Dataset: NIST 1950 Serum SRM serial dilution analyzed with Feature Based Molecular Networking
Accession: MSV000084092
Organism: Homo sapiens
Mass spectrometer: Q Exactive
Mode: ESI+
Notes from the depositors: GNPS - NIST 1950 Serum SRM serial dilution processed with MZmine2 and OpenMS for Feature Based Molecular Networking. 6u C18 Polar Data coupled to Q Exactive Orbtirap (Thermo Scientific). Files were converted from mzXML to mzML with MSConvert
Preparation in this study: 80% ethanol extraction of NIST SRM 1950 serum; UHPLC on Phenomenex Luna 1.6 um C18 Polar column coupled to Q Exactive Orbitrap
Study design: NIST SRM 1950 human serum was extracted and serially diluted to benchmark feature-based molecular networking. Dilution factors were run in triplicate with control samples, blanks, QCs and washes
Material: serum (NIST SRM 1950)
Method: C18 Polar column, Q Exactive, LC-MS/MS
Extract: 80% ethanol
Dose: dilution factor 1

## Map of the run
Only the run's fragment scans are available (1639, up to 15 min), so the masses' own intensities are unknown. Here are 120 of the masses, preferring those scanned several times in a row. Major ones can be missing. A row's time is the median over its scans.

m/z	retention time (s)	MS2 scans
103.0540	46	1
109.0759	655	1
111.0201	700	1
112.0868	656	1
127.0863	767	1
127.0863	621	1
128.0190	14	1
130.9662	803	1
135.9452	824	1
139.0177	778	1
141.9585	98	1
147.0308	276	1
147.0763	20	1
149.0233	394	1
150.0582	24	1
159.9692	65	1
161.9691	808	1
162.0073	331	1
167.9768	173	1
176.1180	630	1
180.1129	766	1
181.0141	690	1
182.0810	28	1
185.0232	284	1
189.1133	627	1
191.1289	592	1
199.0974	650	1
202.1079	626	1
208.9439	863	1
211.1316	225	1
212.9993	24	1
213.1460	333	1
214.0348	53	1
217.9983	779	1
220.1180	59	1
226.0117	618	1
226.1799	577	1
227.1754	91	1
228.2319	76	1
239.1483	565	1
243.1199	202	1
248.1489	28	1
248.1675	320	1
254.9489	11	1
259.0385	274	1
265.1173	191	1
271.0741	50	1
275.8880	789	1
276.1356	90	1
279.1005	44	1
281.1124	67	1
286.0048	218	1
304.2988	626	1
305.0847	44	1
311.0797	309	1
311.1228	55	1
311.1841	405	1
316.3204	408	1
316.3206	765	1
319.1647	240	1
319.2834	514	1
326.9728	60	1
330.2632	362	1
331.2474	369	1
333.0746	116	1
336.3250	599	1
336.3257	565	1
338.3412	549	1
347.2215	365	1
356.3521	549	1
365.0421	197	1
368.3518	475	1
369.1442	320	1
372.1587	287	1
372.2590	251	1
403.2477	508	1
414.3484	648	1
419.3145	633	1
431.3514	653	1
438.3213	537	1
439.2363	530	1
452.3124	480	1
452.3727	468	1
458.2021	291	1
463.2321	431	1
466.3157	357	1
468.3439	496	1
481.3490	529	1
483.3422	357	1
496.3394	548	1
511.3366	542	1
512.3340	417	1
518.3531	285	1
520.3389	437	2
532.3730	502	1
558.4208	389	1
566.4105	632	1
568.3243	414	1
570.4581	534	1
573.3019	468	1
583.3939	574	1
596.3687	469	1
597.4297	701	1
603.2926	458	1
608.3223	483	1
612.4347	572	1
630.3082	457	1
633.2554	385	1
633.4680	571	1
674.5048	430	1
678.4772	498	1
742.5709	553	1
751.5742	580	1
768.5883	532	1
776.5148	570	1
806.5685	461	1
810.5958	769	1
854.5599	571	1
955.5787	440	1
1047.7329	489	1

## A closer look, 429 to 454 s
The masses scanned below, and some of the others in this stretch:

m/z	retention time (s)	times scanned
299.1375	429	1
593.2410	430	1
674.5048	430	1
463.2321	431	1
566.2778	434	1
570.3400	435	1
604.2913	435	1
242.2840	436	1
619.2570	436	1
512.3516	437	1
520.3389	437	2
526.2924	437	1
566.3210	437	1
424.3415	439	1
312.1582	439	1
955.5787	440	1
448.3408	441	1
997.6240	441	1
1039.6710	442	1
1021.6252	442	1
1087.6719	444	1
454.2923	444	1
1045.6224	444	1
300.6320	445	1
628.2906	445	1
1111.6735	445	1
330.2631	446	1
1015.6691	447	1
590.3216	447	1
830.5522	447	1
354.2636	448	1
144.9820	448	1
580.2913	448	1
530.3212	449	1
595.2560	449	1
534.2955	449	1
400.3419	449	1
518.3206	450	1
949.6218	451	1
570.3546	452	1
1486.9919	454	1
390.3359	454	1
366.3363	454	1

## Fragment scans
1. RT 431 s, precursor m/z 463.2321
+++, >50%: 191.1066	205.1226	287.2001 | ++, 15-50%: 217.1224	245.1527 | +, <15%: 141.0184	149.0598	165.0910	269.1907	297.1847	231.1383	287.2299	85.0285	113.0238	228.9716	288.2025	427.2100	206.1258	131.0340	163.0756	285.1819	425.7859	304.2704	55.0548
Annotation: Composition C25H35O8+; not identified further. Confidence 0.98.
Peak assignments: 141.0184: C6H5O4+ | 149.0598: C9H9O2+ | 165.0910: C10H13O2+ | 191.1066: C12H15O2+ | 205.1226: C13H17O2+ | 217.1224: C14H17O2+ | 245.1527: C16H21O2+ | 269.1907: C19H25O+ loss of C6H10O7 | 287.2001: C19H27O2+ loss of C6H8O6 | 297.1847: C20H25O2+ loss of C5H10O6

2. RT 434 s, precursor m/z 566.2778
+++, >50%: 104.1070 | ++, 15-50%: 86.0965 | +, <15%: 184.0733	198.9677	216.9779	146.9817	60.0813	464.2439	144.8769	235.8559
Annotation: Low-mass fragments fit 104.1070 C5H14NO+, 86.0965 C5H12N+. No formula scored well. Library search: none.

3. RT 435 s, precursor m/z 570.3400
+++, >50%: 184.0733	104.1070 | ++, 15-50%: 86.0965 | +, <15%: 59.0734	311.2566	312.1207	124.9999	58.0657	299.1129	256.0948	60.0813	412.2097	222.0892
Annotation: Low-mass fragments fit 104.1070 C5H14NO+, 86.0965 C5H12N+, 58.0657 C3H8N+. Tentative formulas, best first: C26H53NO10P+ 0.33. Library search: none.

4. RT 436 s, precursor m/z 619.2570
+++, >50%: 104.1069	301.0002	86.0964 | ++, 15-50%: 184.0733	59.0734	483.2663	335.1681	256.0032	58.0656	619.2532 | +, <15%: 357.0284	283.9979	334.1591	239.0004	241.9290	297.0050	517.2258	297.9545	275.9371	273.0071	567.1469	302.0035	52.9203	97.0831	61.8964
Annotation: Low-mass fragments fit 104.1069 C5H14NO+, 86.0964 C5H12N+, 58.0656 C3H8N+. No formula scored well. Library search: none.

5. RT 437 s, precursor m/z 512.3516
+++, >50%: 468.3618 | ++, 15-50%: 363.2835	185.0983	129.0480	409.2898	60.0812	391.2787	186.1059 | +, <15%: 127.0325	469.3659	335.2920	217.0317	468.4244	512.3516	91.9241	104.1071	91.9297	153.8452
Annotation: Ion C27H50N3O4S+, likely [M]+ of C27H50N3O4S; structure open. Confidence 0.81.
Candidates for C27H50N3O4S [M]+, with the chance of each: CCCCCCCCCCCCCCCCC(Sc1ncc(CC(C(=O)O)[N+](C)(C)C)[nH]1)C(=O)O (in silico) (0.17) | none of these (0.83)
Peak assignments: 60.0812: C3H10N+ | 127.0325: C5H7N2S+ | 129.0480: C5H9N2S+ | 186.1059: C8H16N3S+ | 217.0317: C12H9O2S+ | 363.2835: C22H39N2S+ loss of C5H11NO4 | 391.2787: C23H39N2OS+ loss of C4H11NO3 | 409.2898: C23H41N2O2S+ loss of C4H9NO2 | 468.3618: C26H50N3O2S+ loss of CO2 | 512.3516: precursor

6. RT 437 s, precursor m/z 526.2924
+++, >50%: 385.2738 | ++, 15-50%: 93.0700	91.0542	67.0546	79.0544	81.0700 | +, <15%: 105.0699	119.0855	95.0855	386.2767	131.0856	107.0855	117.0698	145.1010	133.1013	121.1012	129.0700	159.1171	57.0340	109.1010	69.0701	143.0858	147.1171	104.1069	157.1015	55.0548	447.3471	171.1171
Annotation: Level 3: LPE 22:6 | C27H44NO7P | [M+H]+. Double-bond position and branching are not determined.
Peak assignments: 57.0340: C3H5O+ | 67.0546: C5H7+ | 69.0701: C5H9+ | 79.0544: C6H7+ | 81.0700: C6H9+ | 91.0542: C7H7+ | 93.0700: C7H9+ | 95.0855: C7H11+ | 105.0699: C8H9+ | 107.0855: C8H11+ | 109.1010: C8H13+ | 117.0698: C9H9+ | 119.0855: C9H11+ | 121.1012: C9H13+ | 129.0700: C10H9+ | 131.0856: C10H11+ | 133.1013: C10H13+ | 143.0858: C11H11+ | 145.1010: C11H13+ | 159.1171: C12H15+ | 385.2738: C25H37O3+ loss of C2H8NO4P

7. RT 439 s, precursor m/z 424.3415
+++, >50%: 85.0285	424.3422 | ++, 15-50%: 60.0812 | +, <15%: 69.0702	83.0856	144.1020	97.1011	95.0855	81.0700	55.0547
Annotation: Composition C25H46NO4+; not identified further. Confidence 1.00.
Peak assignments: 60.0812: C3H10N+ | 69.0702: C5H9+ | 83.0856: C6H11+ | 85.0285: C4H5O2+ | 424.3422: precursor

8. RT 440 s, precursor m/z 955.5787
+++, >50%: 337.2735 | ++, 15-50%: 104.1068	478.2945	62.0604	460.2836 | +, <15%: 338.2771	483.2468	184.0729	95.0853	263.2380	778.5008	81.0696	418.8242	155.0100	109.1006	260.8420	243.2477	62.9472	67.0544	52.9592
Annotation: Composition C46H89N2O14P2+; not identified further. Confidence 0.91. Likely class: Glycerophospholipids.
Peak assignments: 62.0604: C2H8NO+ | 95.0853: C7H11+ | 104.1068: C5H14NO+ | 184.0729: C5H15NO4P+ | 337.2735: C21H37O3+

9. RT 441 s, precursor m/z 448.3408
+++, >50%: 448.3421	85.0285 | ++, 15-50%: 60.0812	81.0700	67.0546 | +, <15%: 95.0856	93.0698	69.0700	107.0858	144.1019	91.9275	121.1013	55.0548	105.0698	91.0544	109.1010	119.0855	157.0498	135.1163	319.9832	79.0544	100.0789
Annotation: [M+H]+ of CAR 20:4, C27H45NO4; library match, given at the level the spectrum supports. The chain is known only by its carbons and double bonds.
Peak assignments: 60.0812: C3H10N+ | 67.0546: C5H7+ | 69.0700: C5H9+ | 79.0544: C6H7+ | 81.0700: C6H9+ | 85.0285: C4H5O2+ | 91.0544: C7H7+ | 93.0698: C7H9+ | 95.0856: C7H11+ | 105.0698: C8H9+ | 107.0858: C8H11+ | 109.1010: C8H13+ | 119.0855: C9H11+ | 135.1163: C10H15+ | 448.3421: precursor

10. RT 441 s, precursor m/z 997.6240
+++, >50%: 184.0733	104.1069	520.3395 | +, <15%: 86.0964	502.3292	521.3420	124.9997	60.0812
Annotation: Low-mass fragments fit 104.1069 C5H14NO+, 86.0964 C5H12N+. No formula scored well. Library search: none.

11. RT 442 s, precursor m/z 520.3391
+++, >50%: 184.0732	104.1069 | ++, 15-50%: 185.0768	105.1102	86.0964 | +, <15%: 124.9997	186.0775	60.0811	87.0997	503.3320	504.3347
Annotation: [M+H]+ of LPC 18:2, C26H50NO7P (rule-based lipid annotation). Double-bond position and branching are not determined.
Peak assignments: 60.0811: C3H10N+ | 86.0964: C5H12N+ | 104.1069: C5H14NO+ | 124.9997: C2H6O4P+ | 184.0732: C5H15NO4P+

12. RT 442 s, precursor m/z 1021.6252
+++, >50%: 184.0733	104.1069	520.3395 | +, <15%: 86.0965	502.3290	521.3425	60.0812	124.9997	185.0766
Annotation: Low-mass fragments fit 104.1069 C5H14NO+, 86.0965 C5H12N+. No formula scored well. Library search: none.

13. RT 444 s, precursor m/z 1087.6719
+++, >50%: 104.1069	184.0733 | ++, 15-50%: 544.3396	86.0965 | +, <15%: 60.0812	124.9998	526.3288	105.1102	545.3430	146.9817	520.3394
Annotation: Ion formula probably C56H101N2O14P2+. Confidence 0.59.
Peak assignments: 60.0812: C3H10N+ | 86.0965: C5H12N+ | 104.1069: C5H14NO+ | 124.9998: C2H6O4P+ | 184.0733: C5H15NO4P+

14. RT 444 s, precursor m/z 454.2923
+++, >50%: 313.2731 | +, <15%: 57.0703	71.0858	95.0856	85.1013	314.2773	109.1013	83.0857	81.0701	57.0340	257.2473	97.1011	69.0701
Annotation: lysophosphatidylethanolamine; LPE 16:0; C21H44NO7P; [M+H]+. Branching and the place of the chain on the backbone are not determined.
Peak assignments: 57.0340: C3H5O+ | 57.0703: C4H9+ | 71.0858: C5H11+ | 81.0701: C6H9+ | 83.0857: C6H11+ | 85.1013: C6H13+ | 95.0856: C7H11+ | 109.1013: C8H13+ | 313.2731: C19H37O3+ loss of C2H8NO4P

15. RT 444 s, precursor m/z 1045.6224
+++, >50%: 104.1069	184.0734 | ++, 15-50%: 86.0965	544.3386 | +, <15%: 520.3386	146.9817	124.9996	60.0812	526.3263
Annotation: Low-mass fragments fit 104.1069 C5H14NO+, 86.0965 C5H12N+. No formula scored well. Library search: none.

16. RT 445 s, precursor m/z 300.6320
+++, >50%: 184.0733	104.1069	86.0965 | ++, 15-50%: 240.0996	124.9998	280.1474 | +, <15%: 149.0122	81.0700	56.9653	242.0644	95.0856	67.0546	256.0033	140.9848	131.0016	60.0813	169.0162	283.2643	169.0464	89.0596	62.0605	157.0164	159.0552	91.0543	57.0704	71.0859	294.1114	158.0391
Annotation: Low-mass fragments fit 95.0856 C7H11+, 86.0965 C5H12N+, 81.0700 C6H9+, 67.0546 C5H7+. No formula scored well. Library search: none.

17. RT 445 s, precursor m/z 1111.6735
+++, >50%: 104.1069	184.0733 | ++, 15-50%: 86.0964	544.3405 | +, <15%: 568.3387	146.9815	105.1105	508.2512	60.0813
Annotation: Low-mass fragments fit 104.1069 C5H14NO+, 86.0964 C5H12N+. No formula scored well. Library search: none.

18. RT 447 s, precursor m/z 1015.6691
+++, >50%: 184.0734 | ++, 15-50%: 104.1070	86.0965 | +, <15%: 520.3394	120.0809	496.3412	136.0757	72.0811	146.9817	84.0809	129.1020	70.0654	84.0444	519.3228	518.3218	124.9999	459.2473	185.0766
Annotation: A weak lead: LPC 17:1, C25H50NO7P, [2M+H]+. This ion alone may not settle the call. Confidence 0.56.
Peak assignments: 70.0654: C4H8N+ | 72.0811: C4H10N+ | 84.0809: C5H10N+ | 86.0965: C5H12N+ | 104.1070: C5H14NO+ | 120.0809: C8H10N+ | 129.1020: C6H13N2O+ | 136.0757: C8H10NO+ | 184.0734: C5H15NO4P+

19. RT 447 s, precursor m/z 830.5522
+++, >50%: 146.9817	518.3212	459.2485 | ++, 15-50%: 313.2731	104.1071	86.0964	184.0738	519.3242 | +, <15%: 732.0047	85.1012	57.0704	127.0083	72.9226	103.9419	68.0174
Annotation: Ion formula probably C42H82NNaO11P+. Confidence 0.59.
Candidates for C42H82NO11P [M+Na]+, with the chance of each: CCCCCCCCCCCCCCCC(=O)OCC(COP(=O)([O-])OCC[N+](C)(C)C)OC(=O)CCCCCCCC1OOC(CCCCCCCC)O1 (0.08) | none of these (0.92)
Peak assignments: 85.1012: C6H13+ | 86.0964: C5H12N+ | 104.1071: C5H14NO+ | 146.9817: C2H5NaO4P+ | 313.2731: C19H37O3+ | 518.3212: C24H50NNaO7P+

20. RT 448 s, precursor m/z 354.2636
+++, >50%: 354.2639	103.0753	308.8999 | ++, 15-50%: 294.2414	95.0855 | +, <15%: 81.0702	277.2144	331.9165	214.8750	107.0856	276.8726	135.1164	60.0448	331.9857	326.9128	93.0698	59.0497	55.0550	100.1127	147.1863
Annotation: Composition C20H36NO4+; not identified further. Confidence 0.99.
Peak assignments: 55.0550: C4H7+ | 59.0497: C3H7O+ | 60.0448: C2H6NO+ | 81.0702: C6H9+ | 93.0698: C7H9+ | 95.0855: C7H11+ | 100.1127: C6H14N+ | 103.0753: C5H11O2+ | 107.0856: C8H11+ | 135.1164: C10H15+ | 294.2414: C18H32NO2+ loss of C2H4O2 | 354.2639: precursor

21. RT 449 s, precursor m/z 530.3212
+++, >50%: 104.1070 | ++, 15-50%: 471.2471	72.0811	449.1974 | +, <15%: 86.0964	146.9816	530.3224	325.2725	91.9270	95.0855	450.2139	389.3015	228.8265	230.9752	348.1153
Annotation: Comes out with scan 18, and the two masses fit one molecule, C25H50NO7P, as [2M+H]+ there and [M+Na]+ here. A weak lead: LPC 17:1, C25H50NO7P, [M+Na]+. Confidence 0.64.
Peak assignments: 72.0811: C4H10N+ | 86.0964: C5H12N+ | 104.1070: C5H14NO+ | 146.9816: C2H5NaO4P+ | 471.2471: C22H41NaO7P+ loss of C3H9N | 530.3224: precursor

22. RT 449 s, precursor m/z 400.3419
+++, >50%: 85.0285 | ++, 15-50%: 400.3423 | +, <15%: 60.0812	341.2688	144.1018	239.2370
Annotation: Composition C23H46NO4+; not identified further. Confidence 1.00. Likely class: Fatty Acyls.
Peak assignments: 60.0812: C3H10N+ | 85.0285: C4H5O2+ | 341.2688: C20H37O4+ loss of C3H9N | 400.3423: precursor

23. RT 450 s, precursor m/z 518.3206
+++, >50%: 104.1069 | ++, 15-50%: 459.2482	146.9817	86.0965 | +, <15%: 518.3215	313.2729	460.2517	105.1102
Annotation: LPC 16:0, C24H50NO7P, [M+Na]+ (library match). Branching and the place of the chain on the backbone are not determined.
Peak assignments: 86.0965: C5H12N+ | 104.1069: C5H14NO+ | 146.9817: C2H5NaO4P+ | 313.2729: C19H37O3+ | 459.2482: C21H41NaO7P+ loss of C3H9N | 518.3215: precursor

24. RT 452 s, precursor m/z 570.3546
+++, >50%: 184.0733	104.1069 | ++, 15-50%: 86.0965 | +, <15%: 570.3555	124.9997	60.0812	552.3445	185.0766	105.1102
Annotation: Level 3: LPC 22:5 | C30H52NO7P | [M+H]+. The chain is known only by its carbons and double bonds.
Peak assignments: 60.0812: C3H10N+ | 86.0965: C5H12N+ | 104.1069: C5H14NO+ | 124.9997: C2H6O4P+ | 184.0733: C5H15NO4P+ | 552.3445: C30H51NO6P+ loss of H2O | 570.3555: precursor

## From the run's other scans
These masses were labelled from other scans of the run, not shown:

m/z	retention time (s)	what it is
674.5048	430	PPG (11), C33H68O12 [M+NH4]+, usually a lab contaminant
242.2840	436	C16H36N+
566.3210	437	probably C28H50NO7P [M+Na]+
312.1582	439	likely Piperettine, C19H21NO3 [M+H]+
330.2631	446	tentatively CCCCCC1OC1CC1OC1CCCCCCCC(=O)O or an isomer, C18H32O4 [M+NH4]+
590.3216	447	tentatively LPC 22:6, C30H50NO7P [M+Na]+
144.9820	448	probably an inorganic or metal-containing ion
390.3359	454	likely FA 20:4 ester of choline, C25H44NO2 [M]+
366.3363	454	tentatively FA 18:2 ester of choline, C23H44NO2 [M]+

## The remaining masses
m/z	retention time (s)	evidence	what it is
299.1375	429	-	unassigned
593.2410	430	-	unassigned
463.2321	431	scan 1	C25H35O8+
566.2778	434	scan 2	unassigned
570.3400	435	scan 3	unassigned
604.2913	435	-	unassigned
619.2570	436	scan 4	unassigned
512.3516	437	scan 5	probably C27H50N3O4S [M]+
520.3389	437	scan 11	LPC 18:2, C26H50NO7P [M+H]+
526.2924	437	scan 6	LPE 22:6, C27H44NO7P [M+H]+
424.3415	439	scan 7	C25H46NO4+
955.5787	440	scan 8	C46H89N2O14P2+
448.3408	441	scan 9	putatively CAR 20:4, C27H45NO4 [M+H]+
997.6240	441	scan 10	unassigned
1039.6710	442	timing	probably [2M+H]+ of the molecule that gives 520.3389 (LPC 18:2)
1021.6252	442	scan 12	unassigned
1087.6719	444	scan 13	tentatively C56H101N2O14P2+
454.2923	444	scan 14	LPE 16:0, C21H44NO7P [M+H]+
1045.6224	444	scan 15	unassigned
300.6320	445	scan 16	unassigned
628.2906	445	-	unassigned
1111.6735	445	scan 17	unassigned
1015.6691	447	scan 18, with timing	probably [2M+H]+ of the molecule that gives 530.3212 (tentatively LPC 17:1), often an added standard
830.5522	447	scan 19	tentatively C42H82NNaO11P+
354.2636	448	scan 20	C20H36NO4+
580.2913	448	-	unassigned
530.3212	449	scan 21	tentatively LPC 17:1, C25H50NO7P [M+Na]+, often an added standard
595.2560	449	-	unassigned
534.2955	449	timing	probably [M+K]+ of the molecule that gives 518.3206 (putatively LPC 16:0)
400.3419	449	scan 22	C23H46NO4+
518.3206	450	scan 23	putatively LPC 16:0, C24H50NO7P [M+Na]+
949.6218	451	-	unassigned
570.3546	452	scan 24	LPC 22:5, C30H52NO7P [M+H]+
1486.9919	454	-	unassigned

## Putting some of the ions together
- At 437 s, 2 masses probably come from one molecule, LPC 18:2 (C26H50NO7P): 520.3389 [M+H]+ and 1039.6710 [2M+H]+.
- At 449 s, 2 masses probably come from one molecule, tentatively LPC 17:1 (C25H50NO7P), often an added standard: 530.3212 [M+Na]+ and 1015.6691 [2M+H]+.
- At 450 s, 2 masses probably come from one molecule, putatively LPC 16:0 (C24H50NO7P): 518.3206 [M+Na]+ and 534.2955 [M+K]+.